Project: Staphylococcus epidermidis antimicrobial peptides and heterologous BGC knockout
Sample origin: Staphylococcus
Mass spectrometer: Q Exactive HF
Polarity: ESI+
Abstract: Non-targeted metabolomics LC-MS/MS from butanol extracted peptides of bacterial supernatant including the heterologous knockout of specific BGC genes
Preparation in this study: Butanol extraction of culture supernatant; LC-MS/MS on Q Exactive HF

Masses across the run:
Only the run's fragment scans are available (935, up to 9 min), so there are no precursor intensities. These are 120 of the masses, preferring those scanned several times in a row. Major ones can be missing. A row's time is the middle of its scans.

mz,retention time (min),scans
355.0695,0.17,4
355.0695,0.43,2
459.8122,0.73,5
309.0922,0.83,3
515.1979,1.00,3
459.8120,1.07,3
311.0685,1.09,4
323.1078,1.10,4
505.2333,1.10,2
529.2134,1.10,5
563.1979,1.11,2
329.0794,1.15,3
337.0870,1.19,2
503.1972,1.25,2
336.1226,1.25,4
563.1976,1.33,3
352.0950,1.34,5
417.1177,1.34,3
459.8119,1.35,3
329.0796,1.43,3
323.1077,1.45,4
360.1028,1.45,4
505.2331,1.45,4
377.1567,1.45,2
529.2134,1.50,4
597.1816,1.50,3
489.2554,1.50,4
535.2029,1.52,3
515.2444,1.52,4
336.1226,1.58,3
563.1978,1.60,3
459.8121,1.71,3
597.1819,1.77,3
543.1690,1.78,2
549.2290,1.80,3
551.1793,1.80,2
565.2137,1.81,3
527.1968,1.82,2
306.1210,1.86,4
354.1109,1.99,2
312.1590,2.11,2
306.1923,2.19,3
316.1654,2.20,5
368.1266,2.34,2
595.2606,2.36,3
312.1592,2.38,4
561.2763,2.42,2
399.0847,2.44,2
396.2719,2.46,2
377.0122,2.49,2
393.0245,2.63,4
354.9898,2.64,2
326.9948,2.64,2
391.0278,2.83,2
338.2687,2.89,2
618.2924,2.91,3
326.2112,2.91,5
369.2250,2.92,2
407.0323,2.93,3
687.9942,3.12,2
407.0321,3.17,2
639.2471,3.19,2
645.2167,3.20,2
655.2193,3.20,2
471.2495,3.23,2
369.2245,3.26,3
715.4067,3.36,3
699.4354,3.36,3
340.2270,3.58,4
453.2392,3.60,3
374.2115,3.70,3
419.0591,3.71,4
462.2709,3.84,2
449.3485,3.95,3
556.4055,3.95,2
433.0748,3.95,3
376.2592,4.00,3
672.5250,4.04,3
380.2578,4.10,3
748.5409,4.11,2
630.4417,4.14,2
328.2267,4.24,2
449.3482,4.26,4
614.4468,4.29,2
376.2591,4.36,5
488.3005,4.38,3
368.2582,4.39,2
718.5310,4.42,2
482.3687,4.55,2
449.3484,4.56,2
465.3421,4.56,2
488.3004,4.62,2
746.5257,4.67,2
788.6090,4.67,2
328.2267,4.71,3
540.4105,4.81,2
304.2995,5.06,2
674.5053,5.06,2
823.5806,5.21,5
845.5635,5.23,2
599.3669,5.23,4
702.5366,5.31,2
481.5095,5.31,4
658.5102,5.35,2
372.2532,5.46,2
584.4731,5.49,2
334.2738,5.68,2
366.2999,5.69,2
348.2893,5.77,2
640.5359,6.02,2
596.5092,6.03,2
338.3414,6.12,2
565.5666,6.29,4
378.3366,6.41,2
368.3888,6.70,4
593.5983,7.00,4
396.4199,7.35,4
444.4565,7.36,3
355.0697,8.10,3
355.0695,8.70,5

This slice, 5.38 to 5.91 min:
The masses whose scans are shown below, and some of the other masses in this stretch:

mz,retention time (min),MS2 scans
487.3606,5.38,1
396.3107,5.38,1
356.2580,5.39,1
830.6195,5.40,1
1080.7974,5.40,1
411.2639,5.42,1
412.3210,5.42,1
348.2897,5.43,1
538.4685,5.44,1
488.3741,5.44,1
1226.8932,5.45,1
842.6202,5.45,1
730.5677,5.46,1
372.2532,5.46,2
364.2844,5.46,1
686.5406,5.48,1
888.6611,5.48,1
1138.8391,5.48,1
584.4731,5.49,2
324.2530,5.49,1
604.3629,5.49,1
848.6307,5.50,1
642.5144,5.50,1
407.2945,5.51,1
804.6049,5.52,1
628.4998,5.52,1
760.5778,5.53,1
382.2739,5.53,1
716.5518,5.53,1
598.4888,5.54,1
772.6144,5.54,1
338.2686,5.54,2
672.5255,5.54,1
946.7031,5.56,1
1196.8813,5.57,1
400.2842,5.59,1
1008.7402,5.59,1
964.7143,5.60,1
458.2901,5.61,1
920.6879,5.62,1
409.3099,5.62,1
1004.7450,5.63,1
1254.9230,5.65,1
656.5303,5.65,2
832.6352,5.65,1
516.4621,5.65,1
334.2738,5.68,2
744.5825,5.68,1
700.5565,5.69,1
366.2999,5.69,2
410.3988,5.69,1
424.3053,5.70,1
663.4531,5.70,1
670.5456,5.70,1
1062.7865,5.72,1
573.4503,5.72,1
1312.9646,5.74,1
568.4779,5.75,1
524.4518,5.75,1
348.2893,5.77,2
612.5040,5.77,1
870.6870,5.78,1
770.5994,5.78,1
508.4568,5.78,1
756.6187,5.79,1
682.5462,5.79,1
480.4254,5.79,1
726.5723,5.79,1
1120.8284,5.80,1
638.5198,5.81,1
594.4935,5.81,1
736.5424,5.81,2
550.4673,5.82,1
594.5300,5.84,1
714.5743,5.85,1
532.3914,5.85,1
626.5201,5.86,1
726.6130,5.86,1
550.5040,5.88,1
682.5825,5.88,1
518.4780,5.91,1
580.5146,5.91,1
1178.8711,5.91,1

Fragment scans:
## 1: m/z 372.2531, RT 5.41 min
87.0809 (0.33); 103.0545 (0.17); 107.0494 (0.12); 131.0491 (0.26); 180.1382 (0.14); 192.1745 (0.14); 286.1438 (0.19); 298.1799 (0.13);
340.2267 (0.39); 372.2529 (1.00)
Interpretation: C23H34NO3+; most likely C23H33NO3 as [M+H]+. No structure assigned. Estimated probability 0.87. Class: Carboxylic acids and derivatives.
Fragment ions:
372.2529 C23H34NO3+ (precursor)
286.1438 C17H20NO3+ (C6H14 lost)
192.1745 C13H22N+
180.1382 C11H18NO+
131.0491 C9H7O+
107.0494 C7H7O+
103.0545 C8H7+
87.0809 C5H11O+

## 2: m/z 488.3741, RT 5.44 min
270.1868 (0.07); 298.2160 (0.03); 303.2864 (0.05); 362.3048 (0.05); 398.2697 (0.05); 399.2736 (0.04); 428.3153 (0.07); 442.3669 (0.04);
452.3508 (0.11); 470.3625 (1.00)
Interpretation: Tentative composition C30H50NO4+.

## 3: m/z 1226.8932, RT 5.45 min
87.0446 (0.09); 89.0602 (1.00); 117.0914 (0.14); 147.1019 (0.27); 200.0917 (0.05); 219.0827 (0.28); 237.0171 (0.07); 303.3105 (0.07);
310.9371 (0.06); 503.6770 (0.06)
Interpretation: Fragments with one fitting formula: 147.1019 C7H15O3+, 117.0914 C6H13O2+, 89.0602 C4H9O2+, 87.0446 C4H7O2+. Often a marker: 89.0602 (polyethylene glycol unit); isomers are possible.

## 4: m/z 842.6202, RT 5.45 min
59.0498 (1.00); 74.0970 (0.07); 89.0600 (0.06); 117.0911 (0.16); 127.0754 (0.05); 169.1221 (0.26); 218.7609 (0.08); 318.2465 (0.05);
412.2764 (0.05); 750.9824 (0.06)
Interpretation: Fragments with one fitting formula: 127.0754 C7H11O2+, 117.0911 C6H13O2+, 89.0600 C4H9O2+, 74.0970 C4H12N+.

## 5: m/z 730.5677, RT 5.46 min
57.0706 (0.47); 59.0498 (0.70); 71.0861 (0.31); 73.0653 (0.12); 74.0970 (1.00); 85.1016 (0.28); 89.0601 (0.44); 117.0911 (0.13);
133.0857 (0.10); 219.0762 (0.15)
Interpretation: Tentative composition C37H80NO12+. This scan alone may not settle the call. Estimated probability 0.73.
Fragment ions:
133.0857 C6H13O3+
117.0911 C6H13O2+
89.0601 C4H9O2+
85.1016 C6H13+
73.0653 C4H9O+
71.0861 C5H11+
59.0498 C3H7O+
57.0706 C4H9+

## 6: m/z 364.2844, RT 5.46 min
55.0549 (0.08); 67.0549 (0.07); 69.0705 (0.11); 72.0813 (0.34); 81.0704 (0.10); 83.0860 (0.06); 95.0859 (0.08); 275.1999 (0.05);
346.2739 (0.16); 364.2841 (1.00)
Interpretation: Composition C22H38NO3+; not identified further. Estimated probability 1.00.
Fragment ions:
364.2841 C22H38NO3+ (precursor)
95.0859 C7H11+
83.0860 C6H11+
81.0704 C6H9+
72.0813 C4H10N+
69.0705 C5H9+
67.0549 C5H7+
55.0549 C4H7+

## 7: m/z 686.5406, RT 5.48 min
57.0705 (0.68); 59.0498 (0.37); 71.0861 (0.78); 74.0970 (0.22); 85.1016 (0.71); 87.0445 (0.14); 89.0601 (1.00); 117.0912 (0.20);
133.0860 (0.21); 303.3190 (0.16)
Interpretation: Composition C35H76NO11+; not identified further. Estimated probability 0.99. Class: Organooxygen compounds.
Fragment ions:
133.0860 C6H13O3+
117.0912 C6H13O2+
89.0601 C4H9O2+
87.0445 C4H7O2+
85.1016 C6H13+
71.0861 C5H11+
59.0498 C3H7O+
57.0705 C4H9+

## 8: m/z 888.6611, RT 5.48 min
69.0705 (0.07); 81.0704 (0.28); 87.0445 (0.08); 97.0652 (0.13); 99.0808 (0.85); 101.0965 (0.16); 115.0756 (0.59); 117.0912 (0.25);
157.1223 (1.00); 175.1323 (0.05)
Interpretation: Fragments with one fitting formula: 157.1223 C9H17O2+, 117.0912 C6H13O2+, 115.0756 C6H11O2+, 101.0965 C6H13O+, 99.0808 C6H11O+, 97.0652 C6H9O+, 87.0445 C4H7O2+, 81.0704 C6H9+, 69.0705 C5H9+.

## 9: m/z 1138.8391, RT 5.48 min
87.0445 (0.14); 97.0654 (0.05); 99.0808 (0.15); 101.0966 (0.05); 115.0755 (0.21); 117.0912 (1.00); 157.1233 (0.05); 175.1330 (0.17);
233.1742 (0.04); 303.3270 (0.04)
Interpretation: [M+NH4]+ of C57H116O20; best candidate, uncertain: CC(O)COC(C)COC(C)COC(C)COC(C)COC(C)COC(C)COC(C)COC(C)COC(C)COC(C)COC(C)COC(C)COC(C)COC(C)COC(C)COC(C)COC(C)COC(C)CO. Estimated probability 0.61.
Chance of each structure for C57H116O20 [M+NH4]+:
CC(O)COC(C)COC(C)COC(C)COC(C)COC(C)COC(C)COC(C)COC(C)COC(C)COC(C)COC(C)COC(C)COC(C)COC(C)COC(C)COC(C)COC(C)COC(C)CO: 61%
other: 39%
Fragment ions:
175.1330 C9H19O3+
157.1233 C9H17O2+
117.0912 C6H13O2+
115.0755 C6H11O2+
101.0966 C6H13O+
99.0808 C6H11O+
97.0654 C6H9O+
87.0445 C4H7O2+

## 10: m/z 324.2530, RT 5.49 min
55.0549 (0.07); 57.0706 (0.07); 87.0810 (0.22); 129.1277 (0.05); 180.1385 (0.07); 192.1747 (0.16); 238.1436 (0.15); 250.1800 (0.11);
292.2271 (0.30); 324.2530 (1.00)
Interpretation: Composition C19H34NO3+; not identified further. Estimated probability 1.00.
Fragment ions:
324.2530 C19H34NO3+ (precursor)
292.2271 C18H30NO2+ (CH4O lost)
250.1800 C15H24NO2+ (C4H10O lost)
238.1436 C13H20NO3+ (C6H14 lost)
192.1747 C13H22N+
180.1385 C11H18NO+
129.1277 C8H17O+
87.0810 C5H11O+
57.0706 C4H9+
55.0549 C4H7+

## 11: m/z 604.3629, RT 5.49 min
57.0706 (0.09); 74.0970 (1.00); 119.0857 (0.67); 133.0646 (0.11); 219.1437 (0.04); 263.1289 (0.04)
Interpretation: Fragments with one fitting formula: 119.0857 C9H11+, 74.0970 C4H12N+. Tentative formulas, best first: C37H50NO6+ 0.43.

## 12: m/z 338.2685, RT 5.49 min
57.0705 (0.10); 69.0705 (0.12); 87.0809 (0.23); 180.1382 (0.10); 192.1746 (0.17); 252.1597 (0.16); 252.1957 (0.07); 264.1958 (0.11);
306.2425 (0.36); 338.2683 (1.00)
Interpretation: Composition C20H36NO3+; not identified further. Estimated probability 1.00.
Fragment ions:
338.2683 C20H36NO3+ (precursor)
264.1958 C16H26NO2+ (C4H10O lost)
252.1957 C15H26NO2+ (C5H10O lost)
252.1597 C14H22NO3+ (C6H14 lost)
192.1746 C13H22N+
180.1382 C11H18NO+
87.0809 C5H11O+
69.0705 C5H9+
57.0705 C4H9+

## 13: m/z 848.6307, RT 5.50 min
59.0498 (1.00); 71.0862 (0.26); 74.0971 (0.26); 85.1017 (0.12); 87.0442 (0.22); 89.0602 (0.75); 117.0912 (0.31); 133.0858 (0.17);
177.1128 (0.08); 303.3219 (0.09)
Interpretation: Tentative composition C42H90NO15+. The call may need more than this one scan. Estimated probability 0.69.
Fragment ions:
177.1128 C8H17O4+
133.0858 C6H13O3+
117.0912 C6H13O2+
89.0602 C4H9O2+
87.0442 C4H7O2+
85.1017 C6H13+
71.0862 C5H11+
59.0498 C3H7O+

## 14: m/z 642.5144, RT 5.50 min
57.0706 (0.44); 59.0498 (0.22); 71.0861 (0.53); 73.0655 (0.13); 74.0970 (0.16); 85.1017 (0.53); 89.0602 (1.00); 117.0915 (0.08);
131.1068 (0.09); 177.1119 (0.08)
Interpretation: Composition C33H72NO10+; not identified further. Estimated probability 0.98. Class: Organooxygen compounds.
Fragment ions:
177.1119 C8H17O4+
131.1068 C7H15O2+
117.0915 C6H13O2+
89.0602 C4H9O2+
85.1017 C6H13+
73.0655 C4H9O+
71.0861 C5H11+
59.0498 C3H7O+
57.0706 C4H9+

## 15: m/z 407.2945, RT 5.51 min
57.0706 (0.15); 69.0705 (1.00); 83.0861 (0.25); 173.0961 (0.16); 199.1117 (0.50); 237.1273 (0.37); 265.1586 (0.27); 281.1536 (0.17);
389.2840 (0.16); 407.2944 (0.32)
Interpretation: Composition C28H39O2+; not identified further. Estimated probability 0.97.
Fragment ions:
407.2944 C28H39O2+ (precursor)
389.2840 C28H37O+ (H2O lost)
281.1536 C19H21O2+
265.1586 C19H21O+
237.1273 C17H17O+
199.1117 C14H15O+
173.0961 C12H13O+
83.0861 C6H11+
69.0705 C5H9+
57.0706 C4H9+

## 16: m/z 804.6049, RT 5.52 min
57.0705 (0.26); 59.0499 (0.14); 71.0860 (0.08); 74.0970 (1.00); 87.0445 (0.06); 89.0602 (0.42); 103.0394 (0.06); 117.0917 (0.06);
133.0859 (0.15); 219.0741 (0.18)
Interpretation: Fragments with one fitting formula: 133.0859 C6H13O3+, 117.0917 C6H13O2+, 103.0394 C4H7O3+, 89.0602 C4H9O2+, 87.0445 C4H7O2+, 74.0970 C4H12N+, 71.0860 C5H11+, 57.0705 C4H9+. Often a marker: 89.0602 (polyethylene glycol unit); isomers are possible.

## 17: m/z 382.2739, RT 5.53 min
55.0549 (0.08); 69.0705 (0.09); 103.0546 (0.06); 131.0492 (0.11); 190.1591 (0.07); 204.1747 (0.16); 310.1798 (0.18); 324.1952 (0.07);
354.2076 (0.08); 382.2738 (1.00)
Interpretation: Composition C25H36NO2+; not identified further. Estimated probability 0.98.
Fragment ions:
382.2738 C25H36NO2+ (precursor)
204.1747 C14H22N+
190.1591 C13H20N+
131.0492 C9H7O+
103.0546 C8H7+
69.0705 C5H9+
55.0549 C4H7+

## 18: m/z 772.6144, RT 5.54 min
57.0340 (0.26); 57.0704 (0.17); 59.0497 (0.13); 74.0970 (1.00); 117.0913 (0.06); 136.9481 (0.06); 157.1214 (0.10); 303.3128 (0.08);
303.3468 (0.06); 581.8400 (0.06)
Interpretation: Tentative composition C40H86NO12+. The call may need more than this one scan. Estimated probability 0.63.
Fragment ions:
117.0913 C6H13O2+
59.0497 C3H7O+
57.0704 C4H9+
57.0340 C3H5O+

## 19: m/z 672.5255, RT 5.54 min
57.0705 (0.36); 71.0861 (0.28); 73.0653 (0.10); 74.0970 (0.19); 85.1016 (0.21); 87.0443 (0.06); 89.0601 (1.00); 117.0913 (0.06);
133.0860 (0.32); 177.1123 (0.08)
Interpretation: [M+NH4]+ of C34H70O11; a weak lead is CCCCCCCCCCCCCCOCCOCCOCCOCCOCCOCCOCCOCCOCCOCCO or something close to it. Estimated probability 0.59. Class: Organooxygen compounds.
Fragment ions:
177.1123 C8H17O4+
133.0860 C6H13O3+
117.0913 C6H13O2+
89.0601 C4H9O2+
87.0443 C4H7O2+
85.1016 C6H13+
73.0653 C4H9O+
71.0861 C5H11+
57.0705 C4H9+

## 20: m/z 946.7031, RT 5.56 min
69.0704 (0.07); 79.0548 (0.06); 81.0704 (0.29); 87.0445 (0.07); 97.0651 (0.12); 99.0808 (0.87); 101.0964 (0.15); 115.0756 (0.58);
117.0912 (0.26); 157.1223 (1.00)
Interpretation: Tentative composition C48H100NO16+. Estimated probability 0.57.
Chance of each structure for C48H96O16 [M+NH4]+:
C=CCOCC(C)OCC(C)OCC(C)OCC(C)OCC(C)OCC(C)OCC(C)OCC(C)OCC(C)OCC(C)OCC(C)OCC(C)OCC(C)OCC(C)OCC(C)O (in silico): 10%
C=CCOC(C)COC(C)COC(C)COC(C)COC(C)COC(C)COC(C)COC(C)COC(C)COC(C)COC(C)COC(C)COC(C)COC(C)COC(C)CO (in silico): 4%
other: 86%
Fragment ions:
157.1223 C9H17O2+
117.0912 C6H13O2+
115.0756 C6H11O2+
101.0964 C6H13O+
99.0808 C6H11O+
97.0651 C6H9O+
87.0445 C4H7O2+
81.0704 C6H9+
79.0548 C6H7+
69.0704 C5H9+

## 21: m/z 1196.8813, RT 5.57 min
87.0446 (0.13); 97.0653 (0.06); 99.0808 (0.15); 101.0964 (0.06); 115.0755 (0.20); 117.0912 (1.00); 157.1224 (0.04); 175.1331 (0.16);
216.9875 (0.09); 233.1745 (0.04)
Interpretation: [M+NH4]+ of C60H122O21; best candidate, uncertain: CC(O)COC(C)COC(C)COC(C)COC(C)COC(C)COC(C)COC(C)COC(C)COC(C)COC(C)COC(C)COC(C)COC(C)COC(C)COC(C)COC(C)COC(C)COC(C)COC(C)CO. Estimated probability 0.65.
Chance of each structure for C60H122O21 [M+NH4]+:
CC(O)COC(C)COC(C)COC(C)COC(C)COC(C)COC(C)COC(C)COC(C)COC(C)COC(C)COC(C)COC(C)COC(C)COC(C)COC(C)COC(C)COC(C)COC(C)COC(C)CO: 65%
other: 35%
Fragment ions:
175.1331 C9H19O3+
157.1224 C9H17O2+
117.0912 C6H13O2+
115.0755 C6H11O2+
101.0964 C6H13O+
99.0808 C6H11O+
97.0653 C6H9O+
87.0446 C4H7O2+

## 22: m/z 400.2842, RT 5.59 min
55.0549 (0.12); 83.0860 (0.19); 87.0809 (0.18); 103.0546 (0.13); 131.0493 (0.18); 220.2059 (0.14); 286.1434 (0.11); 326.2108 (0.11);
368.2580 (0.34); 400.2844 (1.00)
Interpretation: C25H38NO3+; most likely C25H37NO3 as [M+H]+. No structure assigned. Estimated probability 0.91.
Fragment ions:
400.2844 C25H38NO3+ (precursor)
220.2059 C15H26N+
131.0493 C9H7O+
103.0546 C8H7+
87.0809 C5H11O+
83.0860 C6H11+
55.0549 C4H7+

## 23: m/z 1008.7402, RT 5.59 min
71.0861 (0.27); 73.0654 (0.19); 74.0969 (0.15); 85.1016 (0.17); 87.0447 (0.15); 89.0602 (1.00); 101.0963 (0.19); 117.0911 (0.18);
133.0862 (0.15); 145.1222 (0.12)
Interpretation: [M+NH4]+ of C50H102O18; a weak lead is CCCCCCCCCCCCCCCCOCCOCCOCCOCCOCCOCCOCCOCCOCCOCCOCCOCCOCCOCCOCCOCCOCCO or something close to it. Estimated probability 0.52. Class: Organooxygen compounds.
Chance of each structure for C50H102O18 [M+NH4]+:
CCCCCCCCCCCCCCCCOCCOCCOCCOCCOCCOCCOCCOCCOCCOCCOCCOCCOCCOCCOCCOCCOCCO: 40%
CCCCCCCCCCCCOCCOCCOCCOCCOCCOCCOCCOCCOCCOCCOCCOCCOCCOCCOCCOCCOCCOCCCC (in silico): 3%
other: 57%
Fragment ions:
145.1222 C8H17O2+
133.0862 C6H13O3+
117.0911 C6H13O2+
101.0963 C6H13O+
89.0602 C4H9O2+
87.0447 C4H7O2+
85.1016 C6H13+
73.0654 C4H9O+
71.0861 C5H11+

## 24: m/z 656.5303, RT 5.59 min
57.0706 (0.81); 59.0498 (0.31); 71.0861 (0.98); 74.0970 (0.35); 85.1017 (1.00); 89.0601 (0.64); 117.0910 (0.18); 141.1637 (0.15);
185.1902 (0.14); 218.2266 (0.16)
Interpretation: Composition C34H74NO10+; not identified further. Estimated probability 0.99. Class: Organooxygen compounds.
Fragment ions:
185.1902 C12H25O+
141.1637 C10H21+
117.0910 C6H13O2+
85.1017 C6H13+
71.0861 C5H11+
59.0498 C3H7O+
57.0706 C4H9+

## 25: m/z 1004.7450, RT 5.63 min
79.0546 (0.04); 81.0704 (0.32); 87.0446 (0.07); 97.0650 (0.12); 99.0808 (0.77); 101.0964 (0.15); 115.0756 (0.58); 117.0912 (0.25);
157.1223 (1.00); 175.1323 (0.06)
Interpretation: Fragments with one fitting formula: 157.1223 C9H17O2+, 117.0912 C6H13O2+, 115.0756 C6H11O2+, 101.0964 C6H13O+, 99.0808 C6H11O+, 97.0650 C6H9O+, 87.0446 C4H7O2+, 81.0704 C6H9+.

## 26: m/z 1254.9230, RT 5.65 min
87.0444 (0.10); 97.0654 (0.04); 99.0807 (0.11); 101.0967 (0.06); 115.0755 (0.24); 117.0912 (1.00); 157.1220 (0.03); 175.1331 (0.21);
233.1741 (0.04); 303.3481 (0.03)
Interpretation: [M+NH4]+ of C63H128O22, probably CC(O)COC(C)COC(C)COC(C)COC(C)COC(C)COC(C)COC(C)COC(C)COC(C)COC(C)COC(C)COC(C)COC(C)COC(C)COC(C)COC(C)COC(C)COC(C)COC(C)COC(C)CO. Estimated probability 0.77.
Chance of each structure for C63H128O22 [M+NH4]+:
CC(O)COC(C)COC(C)COC(C)COC(C)COC(C)COC(C)COC(C)COC(C)COC(C)COC(C)COC(C)COC(C)COC(C)COC(C)COC(C)COC(C)COC(C)COC(C)COC(C)COC(C)CO: 77%
other: 23%
Fragment ions:
175.1331 C9H19O3+
117.0912 C6H13O2+
115.0755 C6H11O2+
101.0967 C6H13O+
99.0807 C6H11O+
97.0654 C6H9O+
87.0444 C4H7O2+

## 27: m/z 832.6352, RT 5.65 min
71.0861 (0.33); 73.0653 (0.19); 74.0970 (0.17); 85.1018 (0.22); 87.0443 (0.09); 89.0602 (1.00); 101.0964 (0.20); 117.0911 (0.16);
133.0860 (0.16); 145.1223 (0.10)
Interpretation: [M+NH4]+ of C42H86O14; a weak lead is CCCCCCCCCCCCCCCCOCCOCCOCCOCCOCCOCCOCCOCCOCCOCCOCCOCCOCCO or something close to it. Estimated probability 0.55. Class: Organooxygen compounds.
Fragment ions:
145.1223 C8H17O2+
133.0860 C6H13O3+
117.0911 C6H13O2+
101.0964 C6H13O+
89.0602 C4H9O2+
87.0443 C4H7O2+
85.1018 C6H13+
73.0653 C4H9O+
71.0861 C5H11+

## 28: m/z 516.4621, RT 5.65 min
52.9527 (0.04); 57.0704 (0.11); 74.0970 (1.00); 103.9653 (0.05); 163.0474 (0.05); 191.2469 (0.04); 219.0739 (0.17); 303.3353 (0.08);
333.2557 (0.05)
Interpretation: Fragments with one fitting formula: 74.0970 C4H12N+, 57.0704 C4H9+. Tentative formulas, best first: C30H62NO5+ 0.74.

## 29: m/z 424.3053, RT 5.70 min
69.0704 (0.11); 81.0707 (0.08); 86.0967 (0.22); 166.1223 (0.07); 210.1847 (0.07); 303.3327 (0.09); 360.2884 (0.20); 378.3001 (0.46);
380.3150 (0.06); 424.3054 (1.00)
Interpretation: C24H42NO5+; most likely C24H41NO5 as [M+H]+. No structure assigned. Estimated probability 0.72. Class: Carboxylic acids and derivatives.
Fragment ions:
424.3054 C24H42NO5+ (precursor)
166.1223 C10H16NO+
86.0967 C5H12N+
81.0707 C6H9+
69.0704 C5H9+

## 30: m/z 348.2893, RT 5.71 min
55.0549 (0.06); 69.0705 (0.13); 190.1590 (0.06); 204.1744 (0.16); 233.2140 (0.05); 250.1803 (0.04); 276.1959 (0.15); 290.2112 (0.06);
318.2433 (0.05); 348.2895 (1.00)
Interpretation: Composition C22H38NO2+; not identified further. Estimated probability 0.99. Class: Carboxylic acids and derivatives.
Fragment ions:
348.2895 C22H38NO2+ (precursor)
318.2433 C20H32NO2+ (C2H6 lost)
276.1959 C17H26NO2+ (C5H12 lost)
250.1803 C15H24NO2+ (C7H14 lost)
233.2140 C16H27N+•
204.1744 C14H22N+
190.1590 C13H20N+
69.0705 C5H9+
55.0549 C4H7+

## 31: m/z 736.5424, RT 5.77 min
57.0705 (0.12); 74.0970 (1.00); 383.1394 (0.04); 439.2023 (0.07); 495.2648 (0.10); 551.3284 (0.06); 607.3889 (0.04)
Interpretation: Fragments with one fitting formula: 74.0970 C4H12N+, 57.0705 C4H9+.

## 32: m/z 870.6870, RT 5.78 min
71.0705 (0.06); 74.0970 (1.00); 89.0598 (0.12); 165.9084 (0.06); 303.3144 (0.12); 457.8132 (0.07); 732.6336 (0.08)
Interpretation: Fragments with one fitting formula: 89.0598 C4H9O2+, 74.0970 C4H12N+.

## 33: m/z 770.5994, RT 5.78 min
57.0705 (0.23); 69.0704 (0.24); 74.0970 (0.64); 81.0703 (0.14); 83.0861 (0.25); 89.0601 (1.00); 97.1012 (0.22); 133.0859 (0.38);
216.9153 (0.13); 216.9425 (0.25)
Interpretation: Tentative composition C40H84NO12+. This ion alone may not settle the call. Estimated probability 0.88.
Fragment ions:
133.0859 C6H13O3+
97.1012 C7H13+
89.0601 C4H9O2+
83.0861 C6H11+
81.0703 C6H9+
74.0970 C4H12N+
69.0704 C5H9+
57.0705 C4H9+

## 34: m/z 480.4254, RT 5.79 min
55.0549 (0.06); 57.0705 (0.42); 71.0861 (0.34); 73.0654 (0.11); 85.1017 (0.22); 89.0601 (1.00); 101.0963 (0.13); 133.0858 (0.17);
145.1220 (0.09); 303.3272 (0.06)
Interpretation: [M+NH4]+ of C26H54O6; a weak lead is CCCCCCCCCCCCOCCOCCOCCOCCOCCOCCCC or something close to it. Estimated probability 0.68. Class: Organooxygen compounds.
Fragment ions:
145.1220 C8H17O2+
101.0963 C6H13O+
85.1017 C6H13+
73.0654 C4H9O+
71.0861 C5H11+
57.0705 C4H9+
55.0549 C4H7+

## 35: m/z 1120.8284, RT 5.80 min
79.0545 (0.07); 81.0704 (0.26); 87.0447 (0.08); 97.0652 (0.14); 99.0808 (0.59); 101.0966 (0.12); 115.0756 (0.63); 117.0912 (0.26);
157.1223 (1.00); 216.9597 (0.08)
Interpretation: Fragments with one fitting formula: 157.1223 C9H17O2+, 117.0912 C6H13O2+, 115.0756 C6H11O2+, 101.0966 C6H13O+, 99.0808 C6H11O+, 97.0652 C6H9O+, 87.0447 C4H7O2+, 81.0704 C6H9+, 79.0545 C6H7+.

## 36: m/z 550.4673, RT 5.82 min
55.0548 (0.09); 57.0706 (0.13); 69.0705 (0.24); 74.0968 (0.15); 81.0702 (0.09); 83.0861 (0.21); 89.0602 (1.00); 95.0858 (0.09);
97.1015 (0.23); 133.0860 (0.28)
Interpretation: [M+NH4]+ of C30H60O7; a weak lead is CCCCCCCCC=CCCCCCCCCOCCOCCOCCOCCOCCOCCO or something close to it. Estimated probability 0.63. Class: Organooxygen compounds.
Fragment ions:
97.1015 C7H13+
95.0858 C7H11+
83.0861 C6H11+
81.0702 C6H9+
69.0705 C5H9+
57.0706 C4H9+
55.0548 C4H7+

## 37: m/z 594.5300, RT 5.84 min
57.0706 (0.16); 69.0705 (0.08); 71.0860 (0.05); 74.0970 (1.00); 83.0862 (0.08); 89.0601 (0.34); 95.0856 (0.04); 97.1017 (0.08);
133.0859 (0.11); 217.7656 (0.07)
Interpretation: Tentative composition C33H72NO7+. Estimated probability 0.58.
Fragment ions:
97.1017 C7H13+
95.0856 C7H11+
83.0862 C6H11+
71.0860 C5H11+
69.0705 C5H9+
57.0706 C4H9+

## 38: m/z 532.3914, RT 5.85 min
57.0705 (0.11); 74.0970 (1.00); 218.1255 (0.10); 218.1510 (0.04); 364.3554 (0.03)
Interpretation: Fragments with one fitting formula: 74.0970 C4H12N+, 57.0705 C4H9+.

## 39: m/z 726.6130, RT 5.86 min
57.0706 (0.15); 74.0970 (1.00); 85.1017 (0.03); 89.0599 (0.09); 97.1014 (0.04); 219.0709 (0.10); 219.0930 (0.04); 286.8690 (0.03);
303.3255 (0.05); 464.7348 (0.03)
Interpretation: Fragments with one fitting formula: 89.0599 C4H9O2+, 74.0970 C4H12N+.

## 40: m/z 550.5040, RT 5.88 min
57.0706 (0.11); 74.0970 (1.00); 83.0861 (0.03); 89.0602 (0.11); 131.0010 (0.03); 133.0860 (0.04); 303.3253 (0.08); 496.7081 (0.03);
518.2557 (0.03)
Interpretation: Fragments with one fitting formula: 89.0602 C4H9O2+, 74.0970 C4H12N+.

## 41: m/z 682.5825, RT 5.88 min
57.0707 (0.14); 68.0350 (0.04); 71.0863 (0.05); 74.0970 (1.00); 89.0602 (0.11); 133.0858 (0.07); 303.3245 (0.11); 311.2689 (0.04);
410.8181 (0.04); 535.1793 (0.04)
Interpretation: Fragments with one fitting formula: 89.0602 C4H9O2+, 74.0970 C4H12N+.

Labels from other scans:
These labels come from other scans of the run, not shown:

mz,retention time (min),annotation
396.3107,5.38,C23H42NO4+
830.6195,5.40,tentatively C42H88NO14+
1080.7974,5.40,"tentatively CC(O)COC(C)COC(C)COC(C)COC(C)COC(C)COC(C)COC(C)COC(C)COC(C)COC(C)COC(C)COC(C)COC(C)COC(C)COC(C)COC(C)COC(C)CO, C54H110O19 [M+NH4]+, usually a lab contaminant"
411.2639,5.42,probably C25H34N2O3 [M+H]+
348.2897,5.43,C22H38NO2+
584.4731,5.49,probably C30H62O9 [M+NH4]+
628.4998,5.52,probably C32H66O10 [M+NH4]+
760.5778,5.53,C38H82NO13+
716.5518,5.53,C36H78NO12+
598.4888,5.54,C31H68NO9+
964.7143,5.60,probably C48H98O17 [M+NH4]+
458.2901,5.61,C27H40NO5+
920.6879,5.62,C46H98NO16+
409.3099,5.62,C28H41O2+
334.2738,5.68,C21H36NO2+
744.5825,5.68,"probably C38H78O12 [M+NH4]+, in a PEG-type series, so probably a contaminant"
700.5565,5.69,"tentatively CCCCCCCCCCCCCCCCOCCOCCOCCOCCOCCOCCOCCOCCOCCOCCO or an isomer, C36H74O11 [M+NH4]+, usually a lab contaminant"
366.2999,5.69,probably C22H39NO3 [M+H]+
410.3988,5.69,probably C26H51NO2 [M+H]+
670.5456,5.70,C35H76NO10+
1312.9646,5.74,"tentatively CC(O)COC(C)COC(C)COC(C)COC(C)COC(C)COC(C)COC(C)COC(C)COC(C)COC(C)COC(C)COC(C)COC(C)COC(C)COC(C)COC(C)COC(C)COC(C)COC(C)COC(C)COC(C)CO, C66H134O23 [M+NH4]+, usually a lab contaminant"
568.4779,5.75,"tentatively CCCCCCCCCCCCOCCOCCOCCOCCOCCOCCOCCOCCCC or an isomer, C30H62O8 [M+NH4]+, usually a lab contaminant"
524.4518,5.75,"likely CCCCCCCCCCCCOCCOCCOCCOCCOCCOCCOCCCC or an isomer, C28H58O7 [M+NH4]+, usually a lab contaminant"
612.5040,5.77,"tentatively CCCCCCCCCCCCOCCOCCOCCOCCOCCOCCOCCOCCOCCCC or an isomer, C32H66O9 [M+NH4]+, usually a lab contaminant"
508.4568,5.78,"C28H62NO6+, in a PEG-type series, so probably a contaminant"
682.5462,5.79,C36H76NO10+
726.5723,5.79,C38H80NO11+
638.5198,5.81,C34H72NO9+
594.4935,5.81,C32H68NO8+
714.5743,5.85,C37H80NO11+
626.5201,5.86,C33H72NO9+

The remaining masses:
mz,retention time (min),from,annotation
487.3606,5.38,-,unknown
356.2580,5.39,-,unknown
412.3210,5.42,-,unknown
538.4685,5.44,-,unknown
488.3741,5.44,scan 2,tentatively C30H50NO4+
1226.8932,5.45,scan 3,unknown
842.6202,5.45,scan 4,unknown
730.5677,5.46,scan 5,tentatively C37H80NO12+
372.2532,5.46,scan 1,probably C23H33NO3 [M+H]+
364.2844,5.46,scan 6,C22H38NO3+
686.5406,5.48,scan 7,C35H76NO11+
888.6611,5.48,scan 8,unknown
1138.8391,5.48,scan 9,"tentatively CC(O)COC(C)COC(C)COC(C)COC(C)COC(C)COC(C)COC(C)COC(C)COC(C)COC(C)COC(C)COC(C)COC(C)COC(C)COC(C)COC(C)COC(C)COC(C)CO, C57H116O20 [M+NH4]+, usually a lab contaminant"
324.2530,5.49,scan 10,C19H34NO3+
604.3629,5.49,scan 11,unknown
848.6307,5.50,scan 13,tentatively C42H90NO15+
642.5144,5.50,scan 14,C33H72NO10+
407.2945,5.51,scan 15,C28H39O2+
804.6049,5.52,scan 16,unknown
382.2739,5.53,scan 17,C25H36NO2+
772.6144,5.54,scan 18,tentatively C40H86NO12+
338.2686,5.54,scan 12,C20H36NO3+
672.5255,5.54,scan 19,"tentatively CCCCCCCCCCCCCCOCCOCCOCCOCCOCCOCCOCCOCCOCCOCCO or an isomer, C34H70O11 [M+NH4]+, usually a lab contaminant"
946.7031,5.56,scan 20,tentatively C48H100NO16+
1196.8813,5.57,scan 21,"tentatively CC(O)COC(C)COC(C)COC(C)COC(C)COC(C)COC(C)COC(C)COC(C)COC(C)COC(C)COC(C)COC(C)COC(C)COC(C)COC(C)COC(C)COC(C)COC(C)COC(C)CO, C60H122O21 [M+NH4]+, usually a lab contaminant"
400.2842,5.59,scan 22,probably C25H37NO3 [M+H]+
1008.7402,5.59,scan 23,"tentatively CCCCCCCCCCCCCCCCOCCOCCOCCOCCOCCOCCOCCOCCOCCOCCOCCOCCOCCOCCOCCOCCOCCO or an isomer, C50H102O18 [M+NH4]+, usually a lab contaminant"
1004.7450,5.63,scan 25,unknown
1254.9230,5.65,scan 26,"likely CC(O)COC(C)COC(C)COC(C)COC(C)COC(C)COC(C)COC(C)COC(C)COC(C)COC(C)COC(C)COC(C)COC(C)COC(C)COC(C)COC(C)COC(C)COC(C)COC(C)COC(C)CO, C63H128O22 [M+NH4]+, usually a lab contaminant"
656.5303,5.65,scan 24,"C34H74NO10+, in a PEG-type series, so probably a contaminant"
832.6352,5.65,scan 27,"tentatively CCCCCCCCCCCCCCCCOCCOCCOCCOCCOCCOCCOCCOCCOCCOCCOCCOCCOCCO or an isomer, C42H86O14 [M+NH4]+, usually a lab contaminant"
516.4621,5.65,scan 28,unknown
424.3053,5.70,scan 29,probably C24H41NO5 [M+H]+
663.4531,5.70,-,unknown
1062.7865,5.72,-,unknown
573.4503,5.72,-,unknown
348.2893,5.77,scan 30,C22H38NO2+
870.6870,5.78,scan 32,unknown
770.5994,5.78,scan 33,tentatively C40H84NO12+
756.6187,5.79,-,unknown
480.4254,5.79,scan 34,"tentatively CCCCCCCCCCCCOCCOCCOCCOCCOCCOCCCC or an isomer, C26H54O6 [M+NH4]+, usually a lab contaminant"
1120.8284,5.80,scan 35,unknown
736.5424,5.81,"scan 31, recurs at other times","unknown (perhaps background, or a peak's tail)"
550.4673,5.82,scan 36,"tentatively CCCCCCCCC=CCCCCCCCCOCCOCCOCCOCCOCCOCCO or an isomer, C30H60O7 [M+NH4]+, usually a lab contaminant"
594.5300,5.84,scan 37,tentatively C33H72NO7+
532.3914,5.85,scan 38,unknown
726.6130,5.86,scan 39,unknown
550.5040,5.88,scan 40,unknown
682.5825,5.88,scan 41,unknown
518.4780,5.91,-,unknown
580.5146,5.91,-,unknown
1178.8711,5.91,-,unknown